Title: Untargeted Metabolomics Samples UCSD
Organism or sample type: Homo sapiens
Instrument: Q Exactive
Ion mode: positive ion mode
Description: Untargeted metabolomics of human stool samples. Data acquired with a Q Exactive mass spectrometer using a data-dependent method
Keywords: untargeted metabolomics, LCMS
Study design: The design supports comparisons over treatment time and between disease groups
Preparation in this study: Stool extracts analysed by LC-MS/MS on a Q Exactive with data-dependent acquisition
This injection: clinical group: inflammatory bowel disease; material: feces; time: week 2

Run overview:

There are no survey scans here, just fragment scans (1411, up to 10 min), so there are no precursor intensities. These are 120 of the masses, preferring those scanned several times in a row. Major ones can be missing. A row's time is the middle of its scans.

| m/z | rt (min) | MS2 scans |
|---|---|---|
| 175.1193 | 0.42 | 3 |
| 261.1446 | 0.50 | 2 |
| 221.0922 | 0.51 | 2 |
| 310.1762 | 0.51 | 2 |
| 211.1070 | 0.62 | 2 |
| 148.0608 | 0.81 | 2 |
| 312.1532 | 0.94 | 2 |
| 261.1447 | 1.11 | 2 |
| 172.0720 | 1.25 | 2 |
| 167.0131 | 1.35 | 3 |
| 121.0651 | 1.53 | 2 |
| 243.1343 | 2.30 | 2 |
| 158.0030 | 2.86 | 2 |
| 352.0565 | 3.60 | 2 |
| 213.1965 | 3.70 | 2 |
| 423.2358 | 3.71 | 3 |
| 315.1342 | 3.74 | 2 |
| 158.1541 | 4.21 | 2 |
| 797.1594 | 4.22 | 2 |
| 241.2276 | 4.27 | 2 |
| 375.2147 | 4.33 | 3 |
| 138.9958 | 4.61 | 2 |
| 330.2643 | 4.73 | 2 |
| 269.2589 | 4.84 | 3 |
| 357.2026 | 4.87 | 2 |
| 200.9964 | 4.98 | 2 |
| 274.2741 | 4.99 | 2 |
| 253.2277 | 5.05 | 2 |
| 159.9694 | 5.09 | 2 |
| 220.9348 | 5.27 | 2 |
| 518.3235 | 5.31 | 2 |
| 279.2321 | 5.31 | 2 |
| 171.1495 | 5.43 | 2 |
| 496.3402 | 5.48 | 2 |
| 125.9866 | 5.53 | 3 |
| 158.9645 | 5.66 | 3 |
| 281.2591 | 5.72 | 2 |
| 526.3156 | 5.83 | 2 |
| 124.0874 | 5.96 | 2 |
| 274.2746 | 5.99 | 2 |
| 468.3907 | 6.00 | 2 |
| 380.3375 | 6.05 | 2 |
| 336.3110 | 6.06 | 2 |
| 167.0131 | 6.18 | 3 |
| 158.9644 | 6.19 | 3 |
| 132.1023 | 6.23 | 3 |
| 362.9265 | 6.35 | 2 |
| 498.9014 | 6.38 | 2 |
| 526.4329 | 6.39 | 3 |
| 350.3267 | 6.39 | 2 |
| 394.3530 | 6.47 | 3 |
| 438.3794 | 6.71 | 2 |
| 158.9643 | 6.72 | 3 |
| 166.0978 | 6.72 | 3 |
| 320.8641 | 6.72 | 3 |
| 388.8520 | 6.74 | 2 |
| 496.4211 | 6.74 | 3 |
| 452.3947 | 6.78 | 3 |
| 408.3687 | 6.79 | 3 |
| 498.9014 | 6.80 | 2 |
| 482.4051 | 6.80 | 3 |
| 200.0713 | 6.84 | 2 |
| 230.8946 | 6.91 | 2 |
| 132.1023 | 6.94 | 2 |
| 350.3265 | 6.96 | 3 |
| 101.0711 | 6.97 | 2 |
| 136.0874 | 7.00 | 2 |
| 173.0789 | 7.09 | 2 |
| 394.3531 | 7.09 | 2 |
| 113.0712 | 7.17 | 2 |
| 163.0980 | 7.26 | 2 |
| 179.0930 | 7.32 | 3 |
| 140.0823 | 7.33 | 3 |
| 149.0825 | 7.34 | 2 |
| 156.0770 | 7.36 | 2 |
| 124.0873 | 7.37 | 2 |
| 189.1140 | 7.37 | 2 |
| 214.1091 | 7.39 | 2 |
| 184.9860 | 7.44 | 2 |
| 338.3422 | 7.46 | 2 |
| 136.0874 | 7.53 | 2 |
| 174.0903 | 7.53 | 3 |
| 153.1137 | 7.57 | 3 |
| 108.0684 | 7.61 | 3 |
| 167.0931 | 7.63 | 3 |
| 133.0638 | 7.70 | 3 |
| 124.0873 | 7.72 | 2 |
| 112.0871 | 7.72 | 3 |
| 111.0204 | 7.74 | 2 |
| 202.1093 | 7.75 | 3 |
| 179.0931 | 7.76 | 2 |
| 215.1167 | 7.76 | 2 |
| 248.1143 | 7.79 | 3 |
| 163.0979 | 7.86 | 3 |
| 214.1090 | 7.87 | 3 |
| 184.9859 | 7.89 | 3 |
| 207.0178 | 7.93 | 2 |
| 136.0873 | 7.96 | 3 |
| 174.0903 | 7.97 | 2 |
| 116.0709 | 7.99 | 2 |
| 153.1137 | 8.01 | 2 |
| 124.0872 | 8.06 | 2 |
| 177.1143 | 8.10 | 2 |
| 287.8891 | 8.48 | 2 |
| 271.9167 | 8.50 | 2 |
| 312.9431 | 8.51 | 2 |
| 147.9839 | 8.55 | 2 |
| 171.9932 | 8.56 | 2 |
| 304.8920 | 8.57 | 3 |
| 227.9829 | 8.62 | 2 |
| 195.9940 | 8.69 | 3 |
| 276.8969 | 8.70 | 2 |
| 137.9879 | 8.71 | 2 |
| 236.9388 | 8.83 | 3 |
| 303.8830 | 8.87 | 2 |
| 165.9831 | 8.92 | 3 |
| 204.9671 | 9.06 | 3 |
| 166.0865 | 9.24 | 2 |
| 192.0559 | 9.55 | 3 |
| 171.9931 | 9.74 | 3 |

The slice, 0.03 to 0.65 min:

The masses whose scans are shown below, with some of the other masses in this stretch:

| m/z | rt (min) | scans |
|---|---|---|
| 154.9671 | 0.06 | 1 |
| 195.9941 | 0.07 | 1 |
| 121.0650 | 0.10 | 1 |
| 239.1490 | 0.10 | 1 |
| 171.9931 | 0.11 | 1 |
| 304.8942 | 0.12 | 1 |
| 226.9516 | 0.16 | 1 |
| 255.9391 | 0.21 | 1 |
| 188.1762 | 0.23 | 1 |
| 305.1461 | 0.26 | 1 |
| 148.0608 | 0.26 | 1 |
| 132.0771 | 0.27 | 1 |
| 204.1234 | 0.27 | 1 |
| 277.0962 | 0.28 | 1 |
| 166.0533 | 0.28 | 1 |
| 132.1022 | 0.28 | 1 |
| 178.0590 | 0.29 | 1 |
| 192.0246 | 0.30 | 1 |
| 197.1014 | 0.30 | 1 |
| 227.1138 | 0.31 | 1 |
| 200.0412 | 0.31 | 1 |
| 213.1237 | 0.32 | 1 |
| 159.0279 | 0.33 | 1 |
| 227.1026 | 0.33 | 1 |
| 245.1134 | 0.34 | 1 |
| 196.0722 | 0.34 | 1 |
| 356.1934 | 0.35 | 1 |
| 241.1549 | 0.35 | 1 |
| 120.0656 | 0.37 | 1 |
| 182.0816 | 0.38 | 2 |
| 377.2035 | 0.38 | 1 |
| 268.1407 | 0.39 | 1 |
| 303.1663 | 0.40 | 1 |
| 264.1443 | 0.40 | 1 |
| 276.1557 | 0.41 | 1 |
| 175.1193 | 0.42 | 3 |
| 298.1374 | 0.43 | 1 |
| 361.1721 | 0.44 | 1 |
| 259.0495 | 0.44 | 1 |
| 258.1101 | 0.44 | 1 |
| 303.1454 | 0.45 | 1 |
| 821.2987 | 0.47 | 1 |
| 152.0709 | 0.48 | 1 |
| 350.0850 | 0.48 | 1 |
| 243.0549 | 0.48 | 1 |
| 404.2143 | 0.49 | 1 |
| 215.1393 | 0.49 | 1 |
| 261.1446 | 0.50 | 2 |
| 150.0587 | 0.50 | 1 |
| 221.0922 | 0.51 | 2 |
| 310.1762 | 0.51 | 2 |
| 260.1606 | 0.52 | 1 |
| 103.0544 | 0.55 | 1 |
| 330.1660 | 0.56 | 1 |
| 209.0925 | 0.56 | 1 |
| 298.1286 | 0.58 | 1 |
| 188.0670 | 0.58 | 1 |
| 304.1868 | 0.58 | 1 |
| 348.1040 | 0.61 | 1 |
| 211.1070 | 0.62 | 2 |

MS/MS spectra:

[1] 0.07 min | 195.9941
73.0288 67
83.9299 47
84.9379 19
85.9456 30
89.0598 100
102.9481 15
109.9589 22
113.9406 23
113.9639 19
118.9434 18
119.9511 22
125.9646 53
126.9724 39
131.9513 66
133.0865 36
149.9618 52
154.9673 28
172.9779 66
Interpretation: Reads as inorganic or metal-containing ion. Estimated probability 0.80.

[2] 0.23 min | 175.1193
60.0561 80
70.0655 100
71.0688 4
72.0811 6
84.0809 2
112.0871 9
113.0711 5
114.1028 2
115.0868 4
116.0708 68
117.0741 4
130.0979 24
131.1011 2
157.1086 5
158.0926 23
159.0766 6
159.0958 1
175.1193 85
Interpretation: [M+H]+ of Arginine (C6H14N4O2); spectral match. N=C(N)NCCCC(N)C(=O)O.
Assigned peaks:
70.0655: C4H8N+ (loss of C2H7N3O2)
72.0811: C4H10N+ (loss of C2H5N3O2)
112.0871: C5H10N3+ (loss of CH5NO2)
113.0711: C5H9N2O+ (loss of CH6N2O)
114.1028: C5H12N3+ (loss of CH3NO2)
115.0868: C5H11N2O+ (loss of CH4N2O)
116.0708: C5H10NO2+ (loss of CH5N3)
130.0979: C5H12N3O+ (loss of CH3NO)
157.1086: C6H13N4O+ (loss of H2O)
158.0926: C6H12N3O2+ (loss of NH3)
175.1193: C6H15N4O2+ (precursor)

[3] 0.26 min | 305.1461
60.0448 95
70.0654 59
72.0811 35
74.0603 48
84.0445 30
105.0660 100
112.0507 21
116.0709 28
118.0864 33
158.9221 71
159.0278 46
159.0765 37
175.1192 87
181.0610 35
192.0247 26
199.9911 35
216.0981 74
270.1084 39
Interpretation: Best ion formula, uncertain: C11H21N4O6+. Estimated probability 0.87.
Assigned peaks:
60.0448: C2H6NO+
70.0654: C4H8N+
72.0811: C4H10N+
74.0603: C3H8NO+
84.0445: C4H6NO+
105.0660: C3H9N2O2+
112.0507: C4H6N3O+ (loss of C7H15NO5)
116.0709: C5H10NO2+ (loss of C6H11N3O4)
118.0864: C5H12NO2+ (loss of C6H9N3O4)
159.0278: C4H5N3O4+•
159.0765: C6H11N2O3+ (loss of C5H10N2O3)
175.1192: C6H15N4O2+ (loss of C5H6O4)
181.0610: C8H9N2O3+
192.0247: C4H6N3O6+ (loss of C7H15N)
216.0981: C8H14N3O4+ (loss of C3H7NO2)
270.1084: C11H16N3O5+ (loss of H2O + NH3)
Ranked candidates for C11H20N4O6 [M+H]+:
10% Ser-Gln-Ala, CC(NC(=O)C(CCC(N)=O)NC(=O)C(N)CO)C(=O)O
8% gamma-glutamylcitrulline, NC(=O)NCCCC(NC(=O)CCC(N)C(=O)O)C(=O)O
82% other

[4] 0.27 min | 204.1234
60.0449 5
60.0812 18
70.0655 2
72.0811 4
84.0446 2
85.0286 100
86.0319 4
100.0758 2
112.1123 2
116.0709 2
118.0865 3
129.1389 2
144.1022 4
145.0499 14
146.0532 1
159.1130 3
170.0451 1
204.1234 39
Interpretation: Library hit: Acetylcarnitine; C9H18NO4; [M]+; CC(=O)OC(CC(=O)O)C[N+](C)(C)C.
Assigned peaks:
60.0812: C3H10N+ protonated trimethylamine
85.0286: C4H5O2+ acylcarnitine marker
144.1022: C7H14NO2+ (loss of C2H4O2)
145.0499: C6H9O4+ (loss of C3H9N)
204.1234: C9H18NO4+ (precursor)

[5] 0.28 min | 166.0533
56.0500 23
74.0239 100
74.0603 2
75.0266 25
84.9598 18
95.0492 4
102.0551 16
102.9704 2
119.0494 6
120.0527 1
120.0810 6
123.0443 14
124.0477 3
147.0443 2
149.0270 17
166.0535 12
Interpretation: Neutral formula C5H11NO3S ([M+H]+); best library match Methionine sulfoxide, SMILES CS(=O)CCC(N)C(=O)O.
Assigned peaks:
56.0500: C3H6N+ (loss of C2H6O3S)
74.0239: C2H4NO2+ (loss of C3H8OS)
74.0603: C3H8NO+ (loss of C2H4O2S)
102.0551: C4H8NO2+ (loss of CH4OS)
149.0270: C5H9O3S+ (loss of NH3)
166.0535: C5H12NO3S+ (precursor)

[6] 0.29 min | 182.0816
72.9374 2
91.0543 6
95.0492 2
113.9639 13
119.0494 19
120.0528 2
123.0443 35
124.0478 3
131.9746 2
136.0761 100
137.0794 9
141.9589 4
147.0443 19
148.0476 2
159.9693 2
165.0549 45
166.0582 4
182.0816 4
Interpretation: Level 2: Tyrosine | C9H11NO3 | [M+H]+ | c1cc(CC(N)C(=O)O)ccc1O.
Assigned peaks:
91.0543: C7H7+ (loss of C2H5NO3)
95.0492: C6H7O+ (loss of C3H5NO2)
119.0494: C8H7O+ (loss of CH5NO2)
123.0443: C7H7O2+ (loss of C2H5NO)
136.0761: C8H10NO+ (loss of CH2O2)
147.0443: C9H7O2+ (loss of H2O + NH3)
165.0549: C9H9O3+ (loss of NH3)
182.0816: C9H12NO3+ (precursor)

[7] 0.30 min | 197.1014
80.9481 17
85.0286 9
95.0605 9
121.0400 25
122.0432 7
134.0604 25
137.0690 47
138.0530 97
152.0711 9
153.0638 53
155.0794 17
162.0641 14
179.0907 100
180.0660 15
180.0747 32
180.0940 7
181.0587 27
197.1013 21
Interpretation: Ion C6H14N4NaO2+, likely [M+Na]+ of C6H14N4O2; structure open. Estimated probability 0.98.
Assigned peaks:
85.0286: C4H5O2+ (loss of C2H9N4Na)
95.0605: C5H7N2+
137.0690: C5H10N2NaO+ (loss of CH4N2O)
138.0530: C5H9NNaO2+ (loss of CH5N3)
153.0638: C5H10N2NaO2+ (loss of CH4N2)
155.0794: C5H12N2NaO2+ (loss of CH2N2)
179.0907: C6H12N4NaO+ (loss of H2O)
180.0747: C6H11N3NaO2+ (loss of NH3)
197.1013: C6H14N4NaO2+ (precursor)
Ranked candidates for C6H14N4O2 [M+Na]+:
32% Arginine, NC(N)=NCCCC(N)C(=O)O
68% other

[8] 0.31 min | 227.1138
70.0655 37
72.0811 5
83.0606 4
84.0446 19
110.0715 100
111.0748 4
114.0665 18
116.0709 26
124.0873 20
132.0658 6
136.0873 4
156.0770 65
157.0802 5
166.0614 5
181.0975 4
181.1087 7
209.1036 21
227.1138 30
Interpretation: Ion C9H15N4O3+, likely [M+H]+ of C9H14N4O3; structure open. Estimated probability 0.96. Class: Carboxylic acids and derivatives.
Assigned peaks:
70.0655: C4H8N+ (loss of C5H7N3O3)
72.0811: C4H10N+ (loss of C5H5N3O3)
84.0446: C4H6NO+ (loss of C5H9N3O2)
110.0715: C5H8N3+ (loss of C4H7NO3)
114.0665: C4H8N3O+ (loss of C5H7NO2)
116.0709: C5H10NO2+ (loss of C4H5N3O)
124.0873: C6H10N3+ (loss of C3H5NO3)
132.0658: C5H10NO3+ (loss of C4H5N3)
136.0873: C7H10N3+ (loss of C2H5NO3)
156.0770: C6H10N3O2+ (loss of C3H5NO)
166.0614: C7H8N3O2+ (loss of C2H7NO)
181.1087: C8H13N4O+ (loss of CH2O2)
209.1036: C9H13N4O2+ (loss of H2O)
227.1138: C9H15N4O3+ (precursor)
Ranked candidates for C9H14N4O3 [M+H]+:
12% Alanylhistidine, CC(N)C(=O)NC(Cc1cnc[nH]1)C(=O)O
4% CC(NC(=O)C(N)Cc1cnc[nH]1)C(=O)O
4% Carnosine, NCCC(=O)NC(Cc1cnc[nH]1)C(=O)O
80% other

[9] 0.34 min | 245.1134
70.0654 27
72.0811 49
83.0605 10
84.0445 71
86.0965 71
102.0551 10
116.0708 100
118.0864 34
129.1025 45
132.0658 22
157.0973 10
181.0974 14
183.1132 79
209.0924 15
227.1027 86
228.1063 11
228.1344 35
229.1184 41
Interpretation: Ion C10H17N2O5+, likely [M+H]+ of C10H16N2O5; structure open. Estimated probability 0.98. Class: Carboxylic acids and derivatives.
Assigned peaks:
70.0654: C4H8N+ (loss of C6H9NO5)
72.0811: C4H10N+ (loss of C6H7NO5)
83.0605: C4H7N2+ (loss of C6H10O5)
84.0445: C4H6NO+ (loss of C6H11NO4)
86.0965: C5H12N+ (loss of C5H5NO5)
102.0551: C4H8NO2+ (loss of C6H9NO3)
116.0708: C5H10NO2+ (loss of C5H7NO3)
118.0864: C5H12NO2+ (loss of C5H5NO3)
129.1025: C6H13N2O+ (loss of C4H4O4)
132.0658: C5H10NO3+ (loss of C5H7NO2)
157.0973: C7H13N2O2+ (loss of C3H4O3)
181.0974: C9H13N2O2+ (loss of CH2O2 + H2O)
183.1132: C9H15N2O2+ (loss of CH2O3)
209.0924: C10H13N2O3+ (loss of 2 H2O)
227.1027: C10H15N2O4+ (loss of H2O)
Ranked candidates for C10H16N2O5 [M+H]+:
10% Glu-Pro, NC(CCC(=O)O)C(=O)N1CCCC1C(=O)O
90% other

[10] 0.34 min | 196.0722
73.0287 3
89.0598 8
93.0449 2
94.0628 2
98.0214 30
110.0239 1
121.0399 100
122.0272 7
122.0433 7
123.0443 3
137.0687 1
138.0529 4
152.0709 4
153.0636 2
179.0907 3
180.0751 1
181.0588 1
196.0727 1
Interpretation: Ion C8H10N3O3+, likely [M+H]+ of C8H9N3O3; structure open. Estimated probability 0.94.
Assigned peaks:
121.0399: C6H5N2O+ (loss of C2H5NO2)
196.0727: C8H10N3O3+ (precursor)
Ranked candidates for C8H9N3O3 [M+H]+:
17% O=C(O)CNC(=O)C=Cc1cnc[nH]1 (in silico)
83% other

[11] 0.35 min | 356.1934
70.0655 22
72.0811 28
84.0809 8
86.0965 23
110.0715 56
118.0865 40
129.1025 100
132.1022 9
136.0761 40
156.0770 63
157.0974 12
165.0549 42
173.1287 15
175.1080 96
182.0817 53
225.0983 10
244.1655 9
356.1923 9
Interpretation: [M+H]+ of C15H25N5O5; a weak lead is CC(C)CC(N)C(=O)NC(CO)C(=O)NC(Cc1cnc[nH]1)C(=O)O or something close to it. Estimated probability 0.50.
Assigned peaks:
70.0655: C4H8N+
72.0811: C4H10N+
84.0809: C5H10N+
86.0965: C5H12N+
110.0715: C5H8N3+
118.0865: C5H12NO2+
129.1025: C6H13N2O+
132.1022: C6H14NO2+
136.0761: C8H10NO+
156.0770: C6H10N3O2+
157.0974: C7H13N2O2+ (loss of C8H13N3O3)
165.0549: C9H9O3+ (loss of C6H17N5O2)
173.1287: C8H17N2O2+ (loss of C7H9N3O3)
175.1080: C7H15N2O3+ (loss of C8H11N3O2)
182.0817: C9H12NO3+ (loss of C6H14N4O2)
225.0983: C9H13N4O3+ (loss of C6H13NO2)
244.1655: C11H22N3O3+ (loss of C4H4N2O2)
356.1923: C15H26N5O5+ (precursor)

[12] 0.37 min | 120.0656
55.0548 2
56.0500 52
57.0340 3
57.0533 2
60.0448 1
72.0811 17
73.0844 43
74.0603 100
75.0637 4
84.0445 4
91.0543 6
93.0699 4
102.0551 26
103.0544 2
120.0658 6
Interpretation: Ion C4H10NO3+, likely [M+H]+ of C4H9NO3; structure open. Estimated probability 0.97.
Assigned peaks:
56.0500: C3H6N+ (loss of CH2O2 + H2O)
74.0603: C3H8NO+ (loss of CH2O2)
102.0551: C4H8NO2+ (loss of H2O)
120.0658: C4H10NO3+ (precursor)
Ranked candidates for C4H9NO3 [M+H]+:
16% threonine, CC(O)C(N)C(=O)O
84% other

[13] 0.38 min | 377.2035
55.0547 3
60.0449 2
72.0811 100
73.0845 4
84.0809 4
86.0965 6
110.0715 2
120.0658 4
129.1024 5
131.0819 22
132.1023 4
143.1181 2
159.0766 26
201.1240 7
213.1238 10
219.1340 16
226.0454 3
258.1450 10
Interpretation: Ion C15H29N4O7+, likely [M+H]+ of C15H28N4O7; structure open. Estimated probability 0.96.
Assigned peaks:
72.0811: C4H10N+
86.0965: C5H12N+
120.0658: C4H10NO3+
129.1024: C6H13N2O+
131.0819: C5H11N2O2+
159.0766: C6H11N2O3+
201.1240: C9H17N2O3+ (loss of C6H12N2O4)
213.1238: C10H17N2O3+ (loss of C5H12N2O4)
219.1340: C9H19N2O4+ (loss of C6H10N2O3)
258.1450: C11H20N3O4+ (loss of C4H9NO3)
Ranked candidates for C15H28N4O7 [M+H]+:
15% CC(NC(=O)C(N)CO)C(=O)NC(C(=O)NC(C(=O)O)C(C)O)C(C)C (in silico)
85% other

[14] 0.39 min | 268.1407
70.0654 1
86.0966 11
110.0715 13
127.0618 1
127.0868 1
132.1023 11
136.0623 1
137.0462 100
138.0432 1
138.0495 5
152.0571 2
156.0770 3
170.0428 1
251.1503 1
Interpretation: Ion formula C11H18N5O3+; adduct and structure open. Another ion of the same compound would help confirm this. Estimated probability 0.91.
Assigned peaks:
86.0966: C5H12N+ (loss of C6H6N4O3)
110.0715: C5H8N3+ (loss of C6H10N2O3)
132.1023: C6H14NO2+ (loss of C5H4N4O)
137.0462: C5H5N4O+ (loss of C6H13NO2)

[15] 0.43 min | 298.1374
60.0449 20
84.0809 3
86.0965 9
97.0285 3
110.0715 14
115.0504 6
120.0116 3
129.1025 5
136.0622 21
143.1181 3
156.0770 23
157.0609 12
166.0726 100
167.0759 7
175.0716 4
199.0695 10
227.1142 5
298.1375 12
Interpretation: Ion C11H21N3NaO5+, likely [M+Na]+ of C11H21N3O5; structure open. Another ion of the same compound would help confirm this. Estimated probability 0.93.
Assigned peaks:
60.0449: C2H6NO+
86.0965: C5H12N+
110.0715: C5H8N3+ (loss of C6H13NaO5)
115.0504: C4H7N2O2+ (loss of C7H14NNaO3)
129.1025: C6H13N2O+ (loss of C5H8NNaO4)
156.0770: C6H10N3O2+ (loss of C5H11NaO3)
157.0609: C6H9N2O3+ (loss of C5H12NNaO2)
175.0716: C6H11N2O4+ (loss of C5H10NNaO)
199.0695: C6H12N2NaO4+ (loss of C5H9NO)
298.1375: C11H21N3NaO5+ (precursor)

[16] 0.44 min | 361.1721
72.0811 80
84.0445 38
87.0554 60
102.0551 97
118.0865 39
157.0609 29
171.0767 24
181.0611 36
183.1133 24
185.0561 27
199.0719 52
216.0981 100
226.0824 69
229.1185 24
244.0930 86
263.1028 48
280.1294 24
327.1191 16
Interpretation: [M+H]+ of C14H24N4O7; a weak lead is Asn-Glu-Val, CC(C)C(NC(=O)C(CCC(=O)O)NC(=O)C(N)CC(N)=O)C(=O)O or something close to it. Estimated probability 0.67.
Assigned peaks:
72.0811: C4H10N+
84.0445: C4H6NO+
87.0554: C3H7N2O+
102.0551: C4H8NO2+
118.0865: C5H12NO2+
157.0609: C6H9N2O3+
171.0767: C7H11N2O3+ (loss of C7H14N2O4)
181.0611: C8H9N2O3+ (loss of C6H16N2O4)
183.1133: C9H15N2O2+ (loss of C5H10N2O5)
185.0561: C7H9N2O4+ (loss of C7H16N2O3)
199.0719: C8H11N2O4+ (loss of C6H14N2O3)
216.0981: C8H14N3O4+ (loss of C6H11NO3)
226.0824: C9H12N3O4+ (loss of C5H13NO3)
229.1185: C10H17N2O4+ (loss of C4H8N2O3)
244.0930: C9H14N3O5+ (loss of C5H11NO2)
263.1028: C13H15N2O4+
280.1294: C13H18N3O4+

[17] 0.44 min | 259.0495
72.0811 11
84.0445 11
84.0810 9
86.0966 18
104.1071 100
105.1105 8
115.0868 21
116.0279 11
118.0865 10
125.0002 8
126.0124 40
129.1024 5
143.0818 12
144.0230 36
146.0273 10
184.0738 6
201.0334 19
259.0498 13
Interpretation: Best ion formula, uncertain: C8H11N4O4S+. The call may need more than this one scan. Estimated probability 0.60.
Assigned peaks:
84.0445: C4H6NO+ (loss of C4H5N3O3S)
84.0810: C5H10N+ (loss of C3HN3O4S)
115.0868: C5H11N2O+ (loss of C3N2O3S)
116.0279: C3H6N3S+ (loss of C5H5NO4)
126.0124: C4H4N3S+ (loss of C4H7NO4)
143.0818: C6H11N2O2+ (loss of C2N2O2S)
144.0230: C4H6N3OS+ (loss of C4H5NO3)
201.0334: C7H9N2O3S+ (loss of CH2N2O)
259.0498: C8H11N4O4S+ (precursor)
Ranked candidates for C8H10N4O4S [M+H]+:
11% CON=C(C(=O)NCC(=O)O)c1csc(N)n1 (in silico)
89% other

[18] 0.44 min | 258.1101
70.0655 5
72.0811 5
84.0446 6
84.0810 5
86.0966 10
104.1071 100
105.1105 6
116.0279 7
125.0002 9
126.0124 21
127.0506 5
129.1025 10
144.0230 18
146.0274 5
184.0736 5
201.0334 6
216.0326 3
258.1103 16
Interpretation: Ion formula C8H21NO6P+; adduct and structure open. Estimated probability 0.91.
Assigned peaks:
70.0655: C4H8N+
72.0811: C4H10N+ (loss of C4H11O6P)
84.0446: C4H6NO+
84.0810: C5H10N+
86.0966: C5H12N+ (loss of C3H9O6P)
104.1071: C5H14NO+ (loss of C3H7O5P)
125.0002: C2H6O4P+ (loss of C6H15NO2)
184.0736: C5H15NO4P+ (loss of C3H6O2)
258.1103: C8H21NO6P+ (precursor)

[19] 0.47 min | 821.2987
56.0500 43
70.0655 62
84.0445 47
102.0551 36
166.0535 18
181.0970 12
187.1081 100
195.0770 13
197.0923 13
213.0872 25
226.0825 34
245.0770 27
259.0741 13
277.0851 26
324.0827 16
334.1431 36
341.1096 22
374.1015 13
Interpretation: Small ions: 102.0551 C4H8NO2+, 84.0445 C4H6NO+, 70.0655 C4H8N+, 56.0500 C3H6N+. Formula: undetermined. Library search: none.

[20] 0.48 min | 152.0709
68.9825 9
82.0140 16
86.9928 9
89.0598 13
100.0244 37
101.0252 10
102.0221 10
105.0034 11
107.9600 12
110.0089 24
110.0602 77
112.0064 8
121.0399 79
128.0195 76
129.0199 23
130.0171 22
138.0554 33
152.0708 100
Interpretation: Ion formula C8H10NO2+; adduct and structure open.

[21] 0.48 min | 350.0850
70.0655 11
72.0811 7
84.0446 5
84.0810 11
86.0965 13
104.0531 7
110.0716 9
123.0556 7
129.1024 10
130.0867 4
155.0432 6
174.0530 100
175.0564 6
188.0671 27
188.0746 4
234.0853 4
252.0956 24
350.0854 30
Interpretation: [M+Na]+ of C14H17NO8; a weak lead is Acetaminophen glucuronide, CC(=O)Nc1ccc(OC2OC(C(=O)O)C(O)C(O)C2O)cc1 or something close to it. Estimated probability 0.55.
Assigned peaks:
70.0655: C4H8N+
72.0811: C4H10N+
84.0446: C4H6NO+
84.0810: C5H10N+
86.0965: C5H12N+
174.0530: C8H9NNaO2+ (loss of C6H8O6)
350.0854: C14H17NNaO8+ (precursor)

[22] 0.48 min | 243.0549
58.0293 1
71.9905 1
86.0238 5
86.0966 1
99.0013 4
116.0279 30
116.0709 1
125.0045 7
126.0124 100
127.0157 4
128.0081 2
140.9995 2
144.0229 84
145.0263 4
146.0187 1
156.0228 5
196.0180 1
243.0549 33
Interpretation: [M+H]+ of C8H10N4O3S; best candidate, uncertain: CON=C(C(=O)NCC=O)c1csc(N)n1. Estimated probability 0.61.
Assigned peaks:
86.0238: C3H4NO2+ (loss of C5H7N3OS)
116.0279: C3H6N3S+ (loss of C5H5NO3)
126.0124: C4H4N3S+ (loss of C4H7NO3)
144.0229: C4H6N3OS+ (loss of C4H5NO2)
156.0228: C5H6N3OS+ (loss of C3H5NO2)
243.0549: C8H11N4O3S+ (precursor)
Ranked candidates for C8H10N4O3S [M+H]+:
61% CON=C(C(=O)NCC=O)c1csc(N)n1
39% other

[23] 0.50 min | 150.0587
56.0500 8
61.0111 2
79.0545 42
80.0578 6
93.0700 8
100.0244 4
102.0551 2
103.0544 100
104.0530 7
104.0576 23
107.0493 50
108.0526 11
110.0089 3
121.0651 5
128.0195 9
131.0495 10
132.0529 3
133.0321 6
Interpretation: Best ion formula, uncertain: C5H12NO2S+. A better scan would help confirm this. Some main peaks are unassigned, so the spectrum may be mixed.

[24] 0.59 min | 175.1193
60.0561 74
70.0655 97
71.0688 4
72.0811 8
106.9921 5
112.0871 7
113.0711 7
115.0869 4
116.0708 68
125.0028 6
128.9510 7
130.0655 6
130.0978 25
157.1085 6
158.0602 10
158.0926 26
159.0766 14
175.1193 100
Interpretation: C6H14N4O2, seen as [M+H]+. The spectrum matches Arginine, N=C(N)NCCCC(N)C(=O)O (MSI level 2).
Assigned peaks:
70.0655: C4H8N+ (loss of C2H7N3O2)
72.0811: C4H10N+ (loss of C2H5N3O2)
112.0871: C5H10N3+ (loss of CH5NO2)
113.0711: C5H9N2O+ (loss of CH6N2O)
115.0869: C5H11N2O+ (loss of CH4N2O)
116.0708: C5H10NO2+ (loss of CH5N3)
130.0978: C5H12N3O+ (loss of CH3NO)
157.1085: C6H13N4O+ (loss of H2O)
158.0926: C6H12N3O2+ (loss of NH3)
175.1193: C6H15N4O2+ (precursor)

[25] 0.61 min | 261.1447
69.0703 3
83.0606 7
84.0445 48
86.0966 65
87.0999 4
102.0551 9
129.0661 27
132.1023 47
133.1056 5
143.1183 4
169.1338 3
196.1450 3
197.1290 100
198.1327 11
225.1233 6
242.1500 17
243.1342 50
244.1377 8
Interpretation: Ion C11H21N2O5+, likely [M+H]+ of C11H20N2O5; structure open. Estimated probability 0.99.
Assigned peaks:
83.0606: C4H7N2+ (loss of C7H14O5)
84.0445: C4H6NO+ (loss of C7H15NO4)
86.0966: C5H12N+ (loss of C6H9NO5)
102.0551: C4H8NO2+ (loss of C7H13NO3)
129.0661: C5H9N2O2+ (loss of C6H12O3)
132.1023: C6H14NO2+ (loss of C5H7NO3)
197.1290: C10H17N2O2+ (loss of CH2O2 + H2O)
225.1233: C11H17N2O3+ (loss of 2 H2O)
243.1342: C11H19N2O4+ (loss of H2O)
Ranked candidates for C11H20N2O5 [M+H]+:
43% glutamylisoleucine, CCC(C)C(NC(=O)C(N)CCC(=O)O)C(=O)O
3% Glu-Leu, CC(C)CC(NC(=O)C(N)CCC(=O)O)C(=O)O
3% gamma-Glu-Ile, CCC(C)C(NC(=O)CCC(N)C(=O)O)C(=O)O
51% other

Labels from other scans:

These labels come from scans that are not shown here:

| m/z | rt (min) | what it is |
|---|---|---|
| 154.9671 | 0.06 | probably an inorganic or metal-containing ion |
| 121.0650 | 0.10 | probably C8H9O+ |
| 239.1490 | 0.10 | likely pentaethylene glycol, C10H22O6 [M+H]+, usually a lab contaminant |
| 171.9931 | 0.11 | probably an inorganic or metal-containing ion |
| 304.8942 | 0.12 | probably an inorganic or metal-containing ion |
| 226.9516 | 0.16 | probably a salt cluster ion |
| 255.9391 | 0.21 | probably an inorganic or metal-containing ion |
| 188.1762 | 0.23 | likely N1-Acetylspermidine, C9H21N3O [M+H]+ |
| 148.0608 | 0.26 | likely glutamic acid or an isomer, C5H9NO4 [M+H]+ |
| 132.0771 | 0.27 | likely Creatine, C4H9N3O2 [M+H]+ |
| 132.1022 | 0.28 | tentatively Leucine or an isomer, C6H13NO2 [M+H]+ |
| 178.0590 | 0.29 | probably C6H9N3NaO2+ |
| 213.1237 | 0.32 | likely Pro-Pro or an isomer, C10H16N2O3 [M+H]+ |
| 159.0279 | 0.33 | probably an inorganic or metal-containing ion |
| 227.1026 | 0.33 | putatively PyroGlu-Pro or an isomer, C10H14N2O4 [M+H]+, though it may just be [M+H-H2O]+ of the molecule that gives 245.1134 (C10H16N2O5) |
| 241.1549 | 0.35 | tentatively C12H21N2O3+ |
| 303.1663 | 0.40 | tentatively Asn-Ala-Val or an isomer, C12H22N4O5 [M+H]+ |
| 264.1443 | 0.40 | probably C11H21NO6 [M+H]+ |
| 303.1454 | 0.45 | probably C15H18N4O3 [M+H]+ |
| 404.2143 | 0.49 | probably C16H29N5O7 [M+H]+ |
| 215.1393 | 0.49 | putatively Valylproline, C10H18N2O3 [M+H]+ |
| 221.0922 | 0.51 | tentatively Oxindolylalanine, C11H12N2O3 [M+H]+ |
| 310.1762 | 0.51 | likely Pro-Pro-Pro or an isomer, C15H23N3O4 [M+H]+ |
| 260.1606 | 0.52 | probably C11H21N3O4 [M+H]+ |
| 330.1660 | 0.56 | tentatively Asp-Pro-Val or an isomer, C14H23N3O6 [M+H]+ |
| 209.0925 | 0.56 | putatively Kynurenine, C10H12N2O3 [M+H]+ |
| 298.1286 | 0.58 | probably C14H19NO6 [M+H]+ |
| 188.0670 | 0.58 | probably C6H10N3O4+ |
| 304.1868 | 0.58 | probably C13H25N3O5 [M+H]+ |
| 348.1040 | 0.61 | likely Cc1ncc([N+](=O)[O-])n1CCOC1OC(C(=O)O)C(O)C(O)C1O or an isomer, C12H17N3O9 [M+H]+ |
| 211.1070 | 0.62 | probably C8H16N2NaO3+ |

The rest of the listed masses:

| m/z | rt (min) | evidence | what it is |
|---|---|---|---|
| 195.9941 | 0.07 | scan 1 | probably an inorganic or metal-containing ion |
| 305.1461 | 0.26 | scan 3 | tentatively C11H21N4O6+ |
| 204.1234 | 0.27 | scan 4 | putatively Acetylcarnitine, C9H18NO4 [M]+ |
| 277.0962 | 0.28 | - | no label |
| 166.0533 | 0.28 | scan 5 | putatively Methionine sulfoxide, C5H11NO3S [M+H]+ |
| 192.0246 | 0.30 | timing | probably [M+2Na-H]+ of the molecule that gives 148.0608 (likely glutamic acid or an isomer) |
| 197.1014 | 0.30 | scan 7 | probably C6H14N4O2 [M+Na]+ |
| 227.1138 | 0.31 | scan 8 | probably C9H14N4O3 [M+H]+ |
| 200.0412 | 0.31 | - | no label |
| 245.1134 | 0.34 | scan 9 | probably C10H16N2O5 [M+H]+ |
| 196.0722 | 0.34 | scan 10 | probably C8H9N3O3 [M+H]+ |
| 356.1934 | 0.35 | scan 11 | tentatively CC(C)CC(N)C(=O)NC(CO)C(=O)NC(Cc1cnc[nH]1)C(=O)O or an isomer, C15H25N5O5 [M+H]+ |
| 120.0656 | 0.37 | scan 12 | probably C4H9NO3 [M+H]+ |
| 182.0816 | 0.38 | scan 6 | putatively Tyrosine, C9H11NO3 [M+H]+ |
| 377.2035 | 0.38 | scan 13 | probably C15H28N4O7 [M+H]+ |
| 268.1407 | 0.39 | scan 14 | probably C11H18N5O3+ |
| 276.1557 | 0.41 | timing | probably [M+H]+ of the molecule that gives 298.1374 (C11H21N3O5) |
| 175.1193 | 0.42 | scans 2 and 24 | putatively Arginine, C6H14N4O2 [M+H]+ |
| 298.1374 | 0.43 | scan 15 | probably C11H21N3O5 [M+Na]+ |
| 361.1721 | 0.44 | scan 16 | tentatively Asn-Glu-Val or an isomer, C14H24N4O7 [M+H]+ |
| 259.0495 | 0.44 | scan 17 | tentatively C8H11N4O4S+ |
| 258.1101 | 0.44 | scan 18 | C8H21NO6P+ |
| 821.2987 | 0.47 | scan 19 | no label |
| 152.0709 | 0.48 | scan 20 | probably C8H10NO2+ |
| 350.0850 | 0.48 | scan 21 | tentatively Acetaminophen glucuronide or an isomer, C14H17NO8 [M+Na]+ |
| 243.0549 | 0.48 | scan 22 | tentatively CON=C(C(=O)NCC=O)c1csc(N)n1, C8H10N4O3S [M+H]+ |
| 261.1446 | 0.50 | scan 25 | probably C11H20N2O5 [M+H]+ |
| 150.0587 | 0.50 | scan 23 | tentatively C5H12NO2S+ (the spectrum may be mixed) |
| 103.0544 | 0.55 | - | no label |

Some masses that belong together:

- At 0.26 min, 2 masses probably come from one molecule, likely glutamic acid or an isomer (C5H9NO4): 148.0608 [M+H]+ and 192.0246 [M+2Na-H]+.
- At 0.43 min, 2 masses probably come from one molecule, C11H21N3O5: 298.1374 [M+Na]+ and 276.1557 [M+H]+.